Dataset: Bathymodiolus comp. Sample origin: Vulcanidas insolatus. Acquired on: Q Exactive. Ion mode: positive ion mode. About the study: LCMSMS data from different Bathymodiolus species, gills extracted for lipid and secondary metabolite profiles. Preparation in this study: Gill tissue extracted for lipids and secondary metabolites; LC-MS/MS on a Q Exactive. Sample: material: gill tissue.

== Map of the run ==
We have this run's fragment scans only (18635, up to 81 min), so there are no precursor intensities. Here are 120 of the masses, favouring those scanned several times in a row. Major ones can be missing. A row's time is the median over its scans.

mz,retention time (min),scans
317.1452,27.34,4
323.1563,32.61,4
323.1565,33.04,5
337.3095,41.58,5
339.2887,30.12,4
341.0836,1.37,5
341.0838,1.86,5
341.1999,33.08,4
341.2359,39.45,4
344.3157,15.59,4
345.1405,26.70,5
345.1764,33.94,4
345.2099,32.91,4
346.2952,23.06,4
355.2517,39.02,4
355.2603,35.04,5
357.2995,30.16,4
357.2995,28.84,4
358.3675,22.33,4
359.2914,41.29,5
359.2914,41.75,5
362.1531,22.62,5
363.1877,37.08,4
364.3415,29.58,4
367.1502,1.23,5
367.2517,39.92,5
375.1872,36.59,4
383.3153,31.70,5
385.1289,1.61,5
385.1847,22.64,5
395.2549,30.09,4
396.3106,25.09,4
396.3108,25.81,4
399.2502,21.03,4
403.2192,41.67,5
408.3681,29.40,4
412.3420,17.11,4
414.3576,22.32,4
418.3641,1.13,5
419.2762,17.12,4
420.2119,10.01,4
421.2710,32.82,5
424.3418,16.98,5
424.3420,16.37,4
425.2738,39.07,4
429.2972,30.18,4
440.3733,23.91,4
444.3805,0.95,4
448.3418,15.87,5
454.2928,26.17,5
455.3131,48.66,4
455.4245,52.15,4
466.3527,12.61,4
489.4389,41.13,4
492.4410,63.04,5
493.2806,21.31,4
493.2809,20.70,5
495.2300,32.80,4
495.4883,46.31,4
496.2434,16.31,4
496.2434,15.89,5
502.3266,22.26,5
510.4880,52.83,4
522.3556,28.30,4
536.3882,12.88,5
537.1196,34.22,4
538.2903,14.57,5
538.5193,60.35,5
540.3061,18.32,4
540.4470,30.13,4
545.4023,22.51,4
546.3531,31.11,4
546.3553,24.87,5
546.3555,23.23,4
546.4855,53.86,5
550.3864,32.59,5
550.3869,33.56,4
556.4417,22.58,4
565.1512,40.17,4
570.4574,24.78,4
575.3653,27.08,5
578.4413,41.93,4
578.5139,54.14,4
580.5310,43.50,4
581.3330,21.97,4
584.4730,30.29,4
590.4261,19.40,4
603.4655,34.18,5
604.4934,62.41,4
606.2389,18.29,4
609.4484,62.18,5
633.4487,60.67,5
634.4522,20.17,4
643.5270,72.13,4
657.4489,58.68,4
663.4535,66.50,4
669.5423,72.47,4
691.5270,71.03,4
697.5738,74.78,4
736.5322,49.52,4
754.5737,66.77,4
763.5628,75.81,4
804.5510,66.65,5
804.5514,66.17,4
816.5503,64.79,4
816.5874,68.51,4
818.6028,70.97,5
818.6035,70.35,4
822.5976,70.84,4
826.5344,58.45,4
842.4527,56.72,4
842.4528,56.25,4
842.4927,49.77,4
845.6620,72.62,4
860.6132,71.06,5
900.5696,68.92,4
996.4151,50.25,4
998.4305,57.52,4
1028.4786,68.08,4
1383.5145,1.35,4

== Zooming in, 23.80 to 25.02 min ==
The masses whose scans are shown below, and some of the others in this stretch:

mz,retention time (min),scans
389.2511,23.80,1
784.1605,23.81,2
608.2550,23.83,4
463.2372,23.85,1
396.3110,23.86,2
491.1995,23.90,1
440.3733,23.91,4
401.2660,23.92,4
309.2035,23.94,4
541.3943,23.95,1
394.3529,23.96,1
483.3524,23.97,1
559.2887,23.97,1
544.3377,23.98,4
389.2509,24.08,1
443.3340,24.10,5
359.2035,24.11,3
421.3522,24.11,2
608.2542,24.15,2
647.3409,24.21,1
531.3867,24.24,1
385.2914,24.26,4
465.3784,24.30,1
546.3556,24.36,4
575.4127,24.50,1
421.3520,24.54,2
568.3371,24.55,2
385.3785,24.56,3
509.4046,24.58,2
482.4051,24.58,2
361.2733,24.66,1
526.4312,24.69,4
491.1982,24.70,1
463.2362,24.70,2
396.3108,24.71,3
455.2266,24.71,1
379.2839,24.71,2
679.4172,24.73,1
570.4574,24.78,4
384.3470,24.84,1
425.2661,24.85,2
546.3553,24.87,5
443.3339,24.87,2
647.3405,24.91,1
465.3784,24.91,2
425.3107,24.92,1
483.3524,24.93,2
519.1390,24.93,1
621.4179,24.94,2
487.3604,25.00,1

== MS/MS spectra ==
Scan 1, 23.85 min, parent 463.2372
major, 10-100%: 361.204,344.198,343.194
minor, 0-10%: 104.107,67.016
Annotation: Low-mass fragments fit 104.107 C5H14NO+. Formula candidates: C23H35N4O4S+ 0.16. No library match.

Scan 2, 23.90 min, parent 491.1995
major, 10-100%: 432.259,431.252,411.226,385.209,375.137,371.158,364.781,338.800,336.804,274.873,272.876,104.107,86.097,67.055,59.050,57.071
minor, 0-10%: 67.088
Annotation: Low-mass fragments fit 104.107 C5H14NO+, 86.097 C5H12N+, 67.055 C5H7+, 59.050 C3H7O+. No formula scored well. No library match.

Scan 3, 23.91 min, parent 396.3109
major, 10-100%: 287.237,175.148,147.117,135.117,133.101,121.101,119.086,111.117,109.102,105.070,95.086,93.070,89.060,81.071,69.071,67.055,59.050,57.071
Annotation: Composition C23H42NO4+; not identified further.
Peak formulas, by exact mass: 287.237: C20H31O+ | 175.148: C13H19+ | 147.117: C11H15+ | 135.117: C10H15+ | 133.101: C10H13+ | 121.101: C9H13+ | 119.086: C9H11+ | 111.117: C8H15+ | 109.102: C8H13+ | 105.070: C8H9+ | 95.086: C7H11+ | 93.070: C7H9+ | 81.071: C6H9+ | 69.071: C5H9+ | 67.055: C5H7+ | 59.050: C3H7O+ | 57.071: C4H9+

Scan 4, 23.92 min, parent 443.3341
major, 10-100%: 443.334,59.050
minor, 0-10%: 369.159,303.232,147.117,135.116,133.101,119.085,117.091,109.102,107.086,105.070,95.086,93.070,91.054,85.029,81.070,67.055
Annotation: Ion C23H48NaO6+, likely [M+Na]+ of C23H48O6; structure open. Class: Organooxygen compounds. This ion alone may not settle the call.
Peak formulas, by exact mass: 443.334: C23H48NaO6+ precursor | 147.117: C11H15+ | 133.101: C10H13+ | 119.085: C9H11+ | 117.091: C6H13O2+ | 109.102: C8H13+ | 107.086: C8H11+ | 105.070: C8H9+ | 95.086: C7H11+ | 93.070: C7H9+ | 91.054: C7H7+ | 85.029: C4H5O2+ | 81.070: C6H9+ | 67.055: C5H7+ | 59.050: C3H7O+

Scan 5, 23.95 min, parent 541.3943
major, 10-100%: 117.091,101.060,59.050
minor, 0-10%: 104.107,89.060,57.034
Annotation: Tentatively PPG (9), CC(O)COC(C)COC(C)COC(C)COC(C)COC(C)COC(C)COC(C)COC(C)CO (C27H56O10, [M+H]+).
Peak formulas, by exact mass: 117.091: C6H13O2+ | 101.060: C5H9O2+ | 89.060: C4H9O2+ | 59.050: C3H7O+ | 57.034: C3H5O+
Ranked candidates for C27H56O10 [M+H]+: PPG (9), CC(O)COC(C)COC(C)COC(C)COC(C)COC(C)COC(C)COC(C)COC(C)CO (63%) | other (37%)

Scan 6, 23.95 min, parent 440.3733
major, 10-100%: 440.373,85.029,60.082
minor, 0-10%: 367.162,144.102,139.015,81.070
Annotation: Lipid: CAR 19:1 (C26H49NO4, [M+H]+).
Peak formulas, by exact mass: 440.373: C26H50NO4+ precursor | 85.029: C4H5O2+ | 81.070: C6H9+ | 60.082: C3H10N+

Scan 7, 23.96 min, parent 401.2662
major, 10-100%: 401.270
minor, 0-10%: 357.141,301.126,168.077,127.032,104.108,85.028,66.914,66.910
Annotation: Composition C23H38NaO4+; not identified further. This ion alone may not settle the call.

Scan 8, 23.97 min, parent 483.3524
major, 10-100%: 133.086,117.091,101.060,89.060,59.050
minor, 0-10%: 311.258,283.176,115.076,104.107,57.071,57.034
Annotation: [M+H]+ of C24H50O9; probably PPG (8), CC(O)COC(C)COC(C)COC(C)COC(C)COC(C)COC(C)COC(C)CO or a near isomer. Class: Organooxygen compounds.
Peak formulas, by exact mass: 133.086: C6H13O3+ | 117.091: C6H13O2+ | 115.076: C6H11O2+ | 101.060: C5H9O2+ | 89.060: C4H9O2+ | 59.050: C3H7O+ | 57.034: C3H5O+
Ranked candidates for C24H50O9 [M+H]+: PPG (8), CC(O)COC(C)COC(C)COC(C)COC(C)COC(C)COC(C)COC(C)CO (25%) | CC(O)COC(C)COC(C)COC(C)COCC(C)OCC(C)OCC(C)OCC(C)O (12%) | other (63%)

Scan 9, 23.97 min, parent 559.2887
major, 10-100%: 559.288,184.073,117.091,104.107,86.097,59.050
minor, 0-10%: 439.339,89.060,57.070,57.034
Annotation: Low-mass fragments fit 117.091 C6H13O2+, 104.107 C5H14NO+, 86.097 C5H12N+. No formula scored well. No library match.

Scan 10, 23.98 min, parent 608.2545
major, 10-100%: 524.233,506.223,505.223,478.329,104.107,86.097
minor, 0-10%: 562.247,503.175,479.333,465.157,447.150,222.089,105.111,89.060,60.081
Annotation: Low-mass fragments fit 104.107 C5H14NO+, 89.060 C4H9O2+, 86.097 C5H12N+. No formula scored well. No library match.

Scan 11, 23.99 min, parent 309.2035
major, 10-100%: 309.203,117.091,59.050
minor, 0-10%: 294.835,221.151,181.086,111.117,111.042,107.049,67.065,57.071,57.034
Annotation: Tentatively 2,2,4-Trimethyl-1,3-pentadienol diisobutyrate, CC(C)C(=O)OCC(C)(C)C(OC(=O)C(C)C)C(C)C (C16H30O4, [M+Na]+).
Peak formulas, by exact mass: 309.203: C16H30NaO4+ precursor | 117.091: C6H13O2+ (C10H17NaO2 lost) | 111.117: C8H15+ (C8H15NaO4 lost) | 111.042: C4H8NaO2+ (C12H22O2 lost) | 59.050: C3H7O+ | 57.034: C3H5O+
Ranked candidates for C16H30O4 [M+Na]+: 2,2,4-Trimethyl-1,3-pentadienol diisobutyrate, CC(C)C(=O)OCC(C)(C)C(OC(=O)C(C)C)C(C)C (52%) | other (48%)

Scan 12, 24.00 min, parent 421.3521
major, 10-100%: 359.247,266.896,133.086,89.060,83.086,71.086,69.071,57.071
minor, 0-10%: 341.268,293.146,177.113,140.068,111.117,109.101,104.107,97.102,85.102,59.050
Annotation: Ion C23H49O6+, likely [M+H]+ of C23H48O6; structure open.
Peak formulas, by exact mass: 111.117: C8H15+ | 109.101: C8H13+ | 97.102: C7H13+ | 85.102: C6H13+ | 83.086: C6H11+ | 71.086: C5H11+ | 69.071: C5H9+ | 59.050: C3H7O+ | 57.071: C4H9+

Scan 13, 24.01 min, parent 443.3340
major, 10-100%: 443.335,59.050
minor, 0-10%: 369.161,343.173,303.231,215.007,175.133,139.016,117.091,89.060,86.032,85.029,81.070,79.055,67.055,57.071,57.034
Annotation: Best ion formula, uncertain: C23H48NaO6+.
Peak formulas, by exact mass: 443.335: C23H48NaO6+ precursor | 175.133: C9H19O3+ | 117.091: C6H13O2+ | 85.029: C4H5O2+ | 81.070: C6H9+ | 67.055: C5H7+ | 59.050: C3H7O+ | 57.071: C4H9+ | 57.034: C3H5O+
Ranked candidates for C23H48O6 [M+Na]+: CCCCCCCCOC(C)COC(C)COC(C)COC(C)COC(C)CO (9%) | CCCCCCCCOCC(C)OCC(C)OCC(C)OCC(C)OCC(C)O (in silico) (7%) | CCCCOCC(C)OCC(C)OCC(C)OCC(C)OCC(C)OCCCC (4%) | other (80%)

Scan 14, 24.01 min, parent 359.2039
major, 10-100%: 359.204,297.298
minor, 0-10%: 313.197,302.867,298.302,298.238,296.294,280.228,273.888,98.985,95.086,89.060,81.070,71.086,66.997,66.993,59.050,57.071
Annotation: Low-mass fragments fit 95.086 C7H11+, 89.060 C4H9O2+, 81.070 C6H9+, 71.086 C5H11+, 59.050 C3H7O+, 57.071 C4H9+. No formula scored well. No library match.

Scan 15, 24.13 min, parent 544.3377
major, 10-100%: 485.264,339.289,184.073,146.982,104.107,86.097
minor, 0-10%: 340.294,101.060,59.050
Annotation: Probably LPC 18:1, C26H52NO7P, as [M+Na]+.
Peak formulas, by exact mass: 485.264: C23H43NaO7P+ (C3H9N lost) | 146.982: C2H5NaO4P+ | 104.107: C5H14NO+ | 101.060: C5H9O2+ | 86.097: C5H12N+ | 59.050: C3H7O+

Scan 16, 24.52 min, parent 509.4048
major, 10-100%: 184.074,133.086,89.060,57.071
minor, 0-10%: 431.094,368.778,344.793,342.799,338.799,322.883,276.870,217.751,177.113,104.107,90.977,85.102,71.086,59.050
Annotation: Composition C27H57O8+; not identified further. This ion alone may not settle the call.
Peak formulas, by exact mass: 85.102: C6H13+ | 71.086: C5H11+ | 59.050: C3H7O+ | 57.071: C4H9+

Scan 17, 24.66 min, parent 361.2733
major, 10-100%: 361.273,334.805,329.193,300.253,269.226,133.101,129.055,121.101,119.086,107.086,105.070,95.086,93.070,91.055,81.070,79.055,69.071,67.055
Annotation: Composition C23H37O3+; not identified further.
Peak formulas, by exact mass: 361.273: C23H37O3+ precursor | 269.226: C20H29+ (C3H8O3 lost) | 133.101: C10H13+ | 129.055: C6H9O3+ | 121.101: C9H13+ | 119.086: C9H11+ | 107.086: C8H11+ | 105.070: C8H9+ | 95.086: C7H11+ | 93.070: C7H9+ | 91.055: C7H7+ | 81.070: C6H9+ | 79.055: C6H7+ | 69.071: C5H9+ | 67.055: C5H7+

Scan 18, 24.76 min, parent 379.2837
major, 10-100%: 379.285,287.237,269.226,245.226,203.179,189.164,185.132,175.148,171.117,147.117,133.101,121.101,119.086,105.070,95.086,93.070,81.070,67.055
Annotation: Composition C23H39O4+; not identified further. Class: Glycerolipids.
Peak formulas, by exact mass: 379.285: C23H39O4+ precursor | 245.226: C18H29+ (C5H10O4 lost) | 203.179: C15H23+ (C8H16O4 lost) | 189.164: C14H21+ (C9H18O4 lost) | 185.132: C14H17+ | 175.148: C13H19+ | 171.117: C13H15+ | 147.117: C11H15+ | 133.101: C10H13+ | 121.101: C9H13+ | 119.086: C9H11+ | 105.070: C8H9+ | 95.086: C7H11+ | 93.070: C7H9+ | 81.070: C6H9+ | 67.055: C5H7+

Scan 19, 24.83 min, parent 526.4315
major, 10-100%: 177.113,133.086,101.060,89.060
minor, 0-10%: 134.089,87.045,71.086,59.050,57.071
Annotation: Ion C27H60NO8+, likely [M+NH4]+ of C27H56O8; structure open.
Peak formulas, by exact mass: 101.060: C5H9O2+ | 59.050: C3H7O+
Ranked candidates for C27H56O8 [M+NH4]+: CCCCCCCCCCCCCOCCOCCOCCOCCOCCOCCOCCO (19%) | CCCCCCCCCCCC(C)OCCOCCOCCOCCOCCOCCOCCO (in silico) (10%) | other (71%)

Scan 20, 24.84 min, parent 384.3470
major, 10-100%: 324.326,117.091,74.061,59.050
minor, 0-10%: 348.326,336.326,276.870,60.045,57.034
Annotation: Composition C23H46NO3+; not identified further.
Peak formulas, by exact mass: 117.091: C6H13O2+ | 74.061: C3H8NO+ | 60.045: C2H6NO+ | 59.050: C3H7O+

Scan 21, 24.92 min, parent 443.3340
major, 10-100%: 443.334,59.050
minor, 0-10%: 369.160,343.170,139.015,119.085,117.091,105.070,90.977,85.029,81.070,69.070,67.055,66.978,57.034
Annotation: Best ion formula, uncertain: C23H48NaO6+.
Peak formulas, by exact mass: 443.334: C23H48NaO6+ precursor | 117.091: C6H13O2+ | 105.070: C8H9+ | 81.070: C6H9+ | 59.050: C3H7O+ | 57.034: C3H5O+
Ranked candidates for C23H48O6 [M+Na]+: CCCCCCCCOC(C)COC(C)COC(C)COC(C)COC(C)CO (9%) | CCCCCCCCOCC(C)OCC(C)OCC(C)OCC(C)OCC(C)O (in silico) (7%) | CCCCOCC(C)OCC(C)OCC(C)OCC(C)OCC(C)OCCCC (4%) | other (80%)

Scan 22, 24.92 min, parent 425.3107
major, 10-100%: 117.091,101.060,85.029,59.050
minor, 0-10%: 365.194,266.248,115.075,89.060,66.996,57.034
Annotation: [M+H]+ of C21H44O8, probably PPG (7), CC(O)COC(C)COC(C)COC(C)COC(C)COC(C)COC(C)CO. Class: Organooxygen compounds.
Peak formulas, by exact mass: 117.091: C6H13O2+ | 101.060: C5H9O2+ | 89.060: C4H9O2+ from *COC(C)CO | 85.029: C4H5O2+ | 59.050: C3H7O+ | 57.034: C3H5O+
Ranked candidates for C21H44O8 [M+H]+: PPG (7), CC(O)COC(C)COC(C)COC(C)COC(C)COC(C)COC(C)CO (71%) | other (29%)

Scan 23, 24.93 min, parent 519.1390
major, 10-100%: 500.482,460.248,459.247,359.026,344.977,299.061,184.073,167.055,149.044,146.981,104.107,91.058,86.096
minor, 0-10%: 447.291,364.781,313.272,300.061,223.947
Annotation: Likely siloxane background ion. A better scan would help confirm this.

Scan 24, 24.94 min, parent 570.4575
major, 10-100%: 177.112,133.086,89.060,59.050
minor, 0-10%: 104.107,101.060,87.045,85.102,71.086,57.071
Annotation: Best ion formula, uncertain: C29H64NO9+.
Peak formulas, by exact mass: 177.112: C8H17O4+ | 133.086: C6H13O3+ | 101.060: C5H9O2+ | 89.060: C4H9O2+ | 87.045: C4H7O2+ | 85.102: C6H13+ | 71.086: C5H11+ | 59.050: C3H7O+ | 57.071: C4H9+
Ranked candidates for C29H60O9 [M+NH4]+: CCCCCCCCCCCCCOCCOCCOCCOCCOCCOCCOCCOCCO (13%) | CCCCCCCCCCCCOCC(C)OCCOCCOCCOCCOCCOCCOCCO (4%) | other (83%)

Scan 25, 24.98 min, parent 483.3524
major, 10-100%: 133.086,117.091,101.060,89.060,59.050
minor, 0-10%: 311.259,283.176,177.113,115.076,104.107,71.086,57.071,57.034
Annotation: [M+H]+ of C24H50O9; probably PPG (8), CC(O)COC(C)COC(C)COC(C)COC(C)COC(C)COC(C)COC(C)CO or a near isomer. Class: Organooxygen compounds.
Peak formulas, by exact mass: 283.176: C12H27O7+ | 177.113: C8H17O4+ | 133.086: C6H13O3+ | 117.091: C6H13O2+ | 101.060: C5H9O2+ | 89.060: C4H9O2+ | 71.086: C5H11+ | 59.050: C3H7O+ | 57.034: C3H5O+
Ranked candidates for C24H50O9 [M+H]+: PPG (8), CC(O)COC(C)COC(C)COC(C)COC(C)COC(C)COC(C)COC(C)CO (25%) | CC(O)COC(C)COC(C)COC(C)COCC(C)OCC(C)OCC(C)OCC(C)O (12%) | other (63%)

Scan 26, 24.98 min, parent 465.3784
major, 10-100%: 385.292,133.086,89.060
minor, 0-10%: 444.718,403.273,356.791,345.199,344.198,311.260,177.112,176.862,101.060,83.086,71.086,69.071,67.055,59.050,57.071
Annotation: Ion C25H53O7+, likely [M+H]+ of C25H52O7; structure open.
Peak formulas, by exact mass: 101.060: C5H9O2+ | 83.086: C6H11+ | 71.086: C5H11+ | 69.071: C5H9+ | 67.055: C5H7+ | 59.050: C3H7O+ | 57.071: C4H9+
Ranked candidates for C25H52O7 [M+H]+: CCCCCCCCCCCCCOCCOCCOCCOCCOCCOCCO (34%) | CCCCCCCCCCCCOCC(C)OCCOCCOCCOCCOCCO (in silico) (3%) | CCCCCCCCCCCCOCCCOCCOCCOCCOCCOCCO (in silico) (3%) | other (60%)

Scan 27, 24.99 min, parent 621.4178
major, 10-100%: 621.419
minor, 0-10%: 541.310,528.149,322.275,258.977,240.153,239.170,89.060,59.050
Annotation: Composition C30H62NaO11+; not identified further. This ion alone may not settle the call.

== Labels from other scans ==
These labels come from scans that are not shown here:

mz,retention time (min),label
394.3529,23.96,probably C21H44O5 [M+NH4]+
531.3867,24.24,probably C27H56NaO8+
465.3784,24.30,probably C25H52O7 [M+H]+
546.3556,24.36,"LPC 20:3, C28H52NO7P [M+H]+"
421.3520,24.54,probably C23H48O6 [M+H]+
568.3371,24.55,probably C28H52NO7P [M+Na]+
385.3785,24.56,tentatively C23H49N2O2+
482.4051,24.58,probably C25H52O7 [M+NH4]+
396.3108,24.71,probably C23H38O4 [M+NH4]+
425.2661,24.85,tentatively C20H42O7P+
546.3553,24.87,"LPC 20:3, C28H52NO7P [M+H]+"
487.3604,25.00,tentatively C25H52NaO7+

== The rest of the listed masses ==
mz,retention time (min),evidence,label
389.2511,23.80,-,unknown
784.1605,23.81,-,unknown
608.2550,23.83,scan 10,unknown
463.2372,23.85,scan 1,unknown
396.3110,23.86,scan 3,C23H42NO4+
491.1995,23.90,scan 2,unknown
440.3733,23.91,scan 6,"CAR 19:1, C26H49NO4 [M+H]+"
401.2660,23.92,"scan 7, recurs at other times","probably C23H38NaO4+ (perhaps background, or a peak's tail)"
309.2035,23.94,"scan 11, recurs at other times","tentatively 2,2,4-Trimethyl-1,3-pentadienol diisobutyrate, C16H30O4 [M+Na]+, usually a lab contaminant (perhaps background, or a peak's tail)"
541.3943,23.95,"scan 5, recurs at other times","tentatively PPG (9), C27H56O10 [M+H]+, usually a lab contaminant (perhaps background, or a peak's tail)"
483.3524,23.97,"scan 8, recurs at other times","likely PPG (8) or an isomer, C24H50O9 [M+H]+, usually a lab contaminant (perhaps background, or a peak's tail)"
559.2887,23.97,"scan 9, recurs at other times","unknown (perhaps background, or a peak's tail)"
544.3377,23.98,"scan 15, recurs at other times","likely LPC 18:1, C26H52NO7P [M+Na]+ (perhaps background, or a peak's tail)"
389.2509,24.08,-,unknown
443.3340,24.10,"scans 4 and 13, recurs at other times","probably C23H48O6 [M+Na]+ (perhaps background, or a peak's tail)"
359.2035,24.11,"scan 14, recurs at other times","unknown (perhaps background, or a peak's tail)"
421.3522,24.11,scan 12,probably C23H48O6 [M+H]+
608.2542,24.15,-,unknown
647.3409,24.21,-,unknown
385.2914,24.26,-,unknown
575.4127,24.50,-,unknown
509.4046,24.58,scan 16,probably C27H57O8+
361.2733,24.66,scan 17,C23H37O3+
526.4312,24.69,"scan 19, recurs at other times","probably C27H56O8 [M+NH4]+ (perhaps background, or a peak's tail)"
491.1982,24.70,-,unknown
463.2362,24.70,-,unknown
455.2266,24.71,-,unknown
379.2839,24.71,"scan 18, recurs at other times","C23H39O4+ (perhaps background, or a peak's tail)"
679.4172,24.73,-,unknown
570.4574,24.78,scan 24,tentatively C29H64NO9+
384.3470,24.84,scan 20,C23H46NO3+
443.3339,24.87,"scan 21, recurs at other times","tentatively C23H48NaO6+ (perhaps background, or a peak's tail)"
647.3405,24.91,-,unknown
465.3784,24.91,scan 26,probably C25H52O7 [M+H]+
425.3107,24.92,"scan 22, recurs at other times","likely PPG (7), C21H44O8 [M+H]+, usually a lab contaminant (perhaps background, or a peak's tail)"
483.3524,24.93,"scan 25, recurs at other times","likely PPG (8) or an isomer, C24H50O9 [M+H]+, usually a lab contaminant (perhaps background, or a peak's tail)"
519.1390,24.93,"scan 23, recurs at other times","probably a siloxane background ion (perhaps background, or a peak's tail)"
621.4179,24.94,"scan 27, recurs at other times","probably C30H62NaO11+ (perhaps background, or a peak's tail)"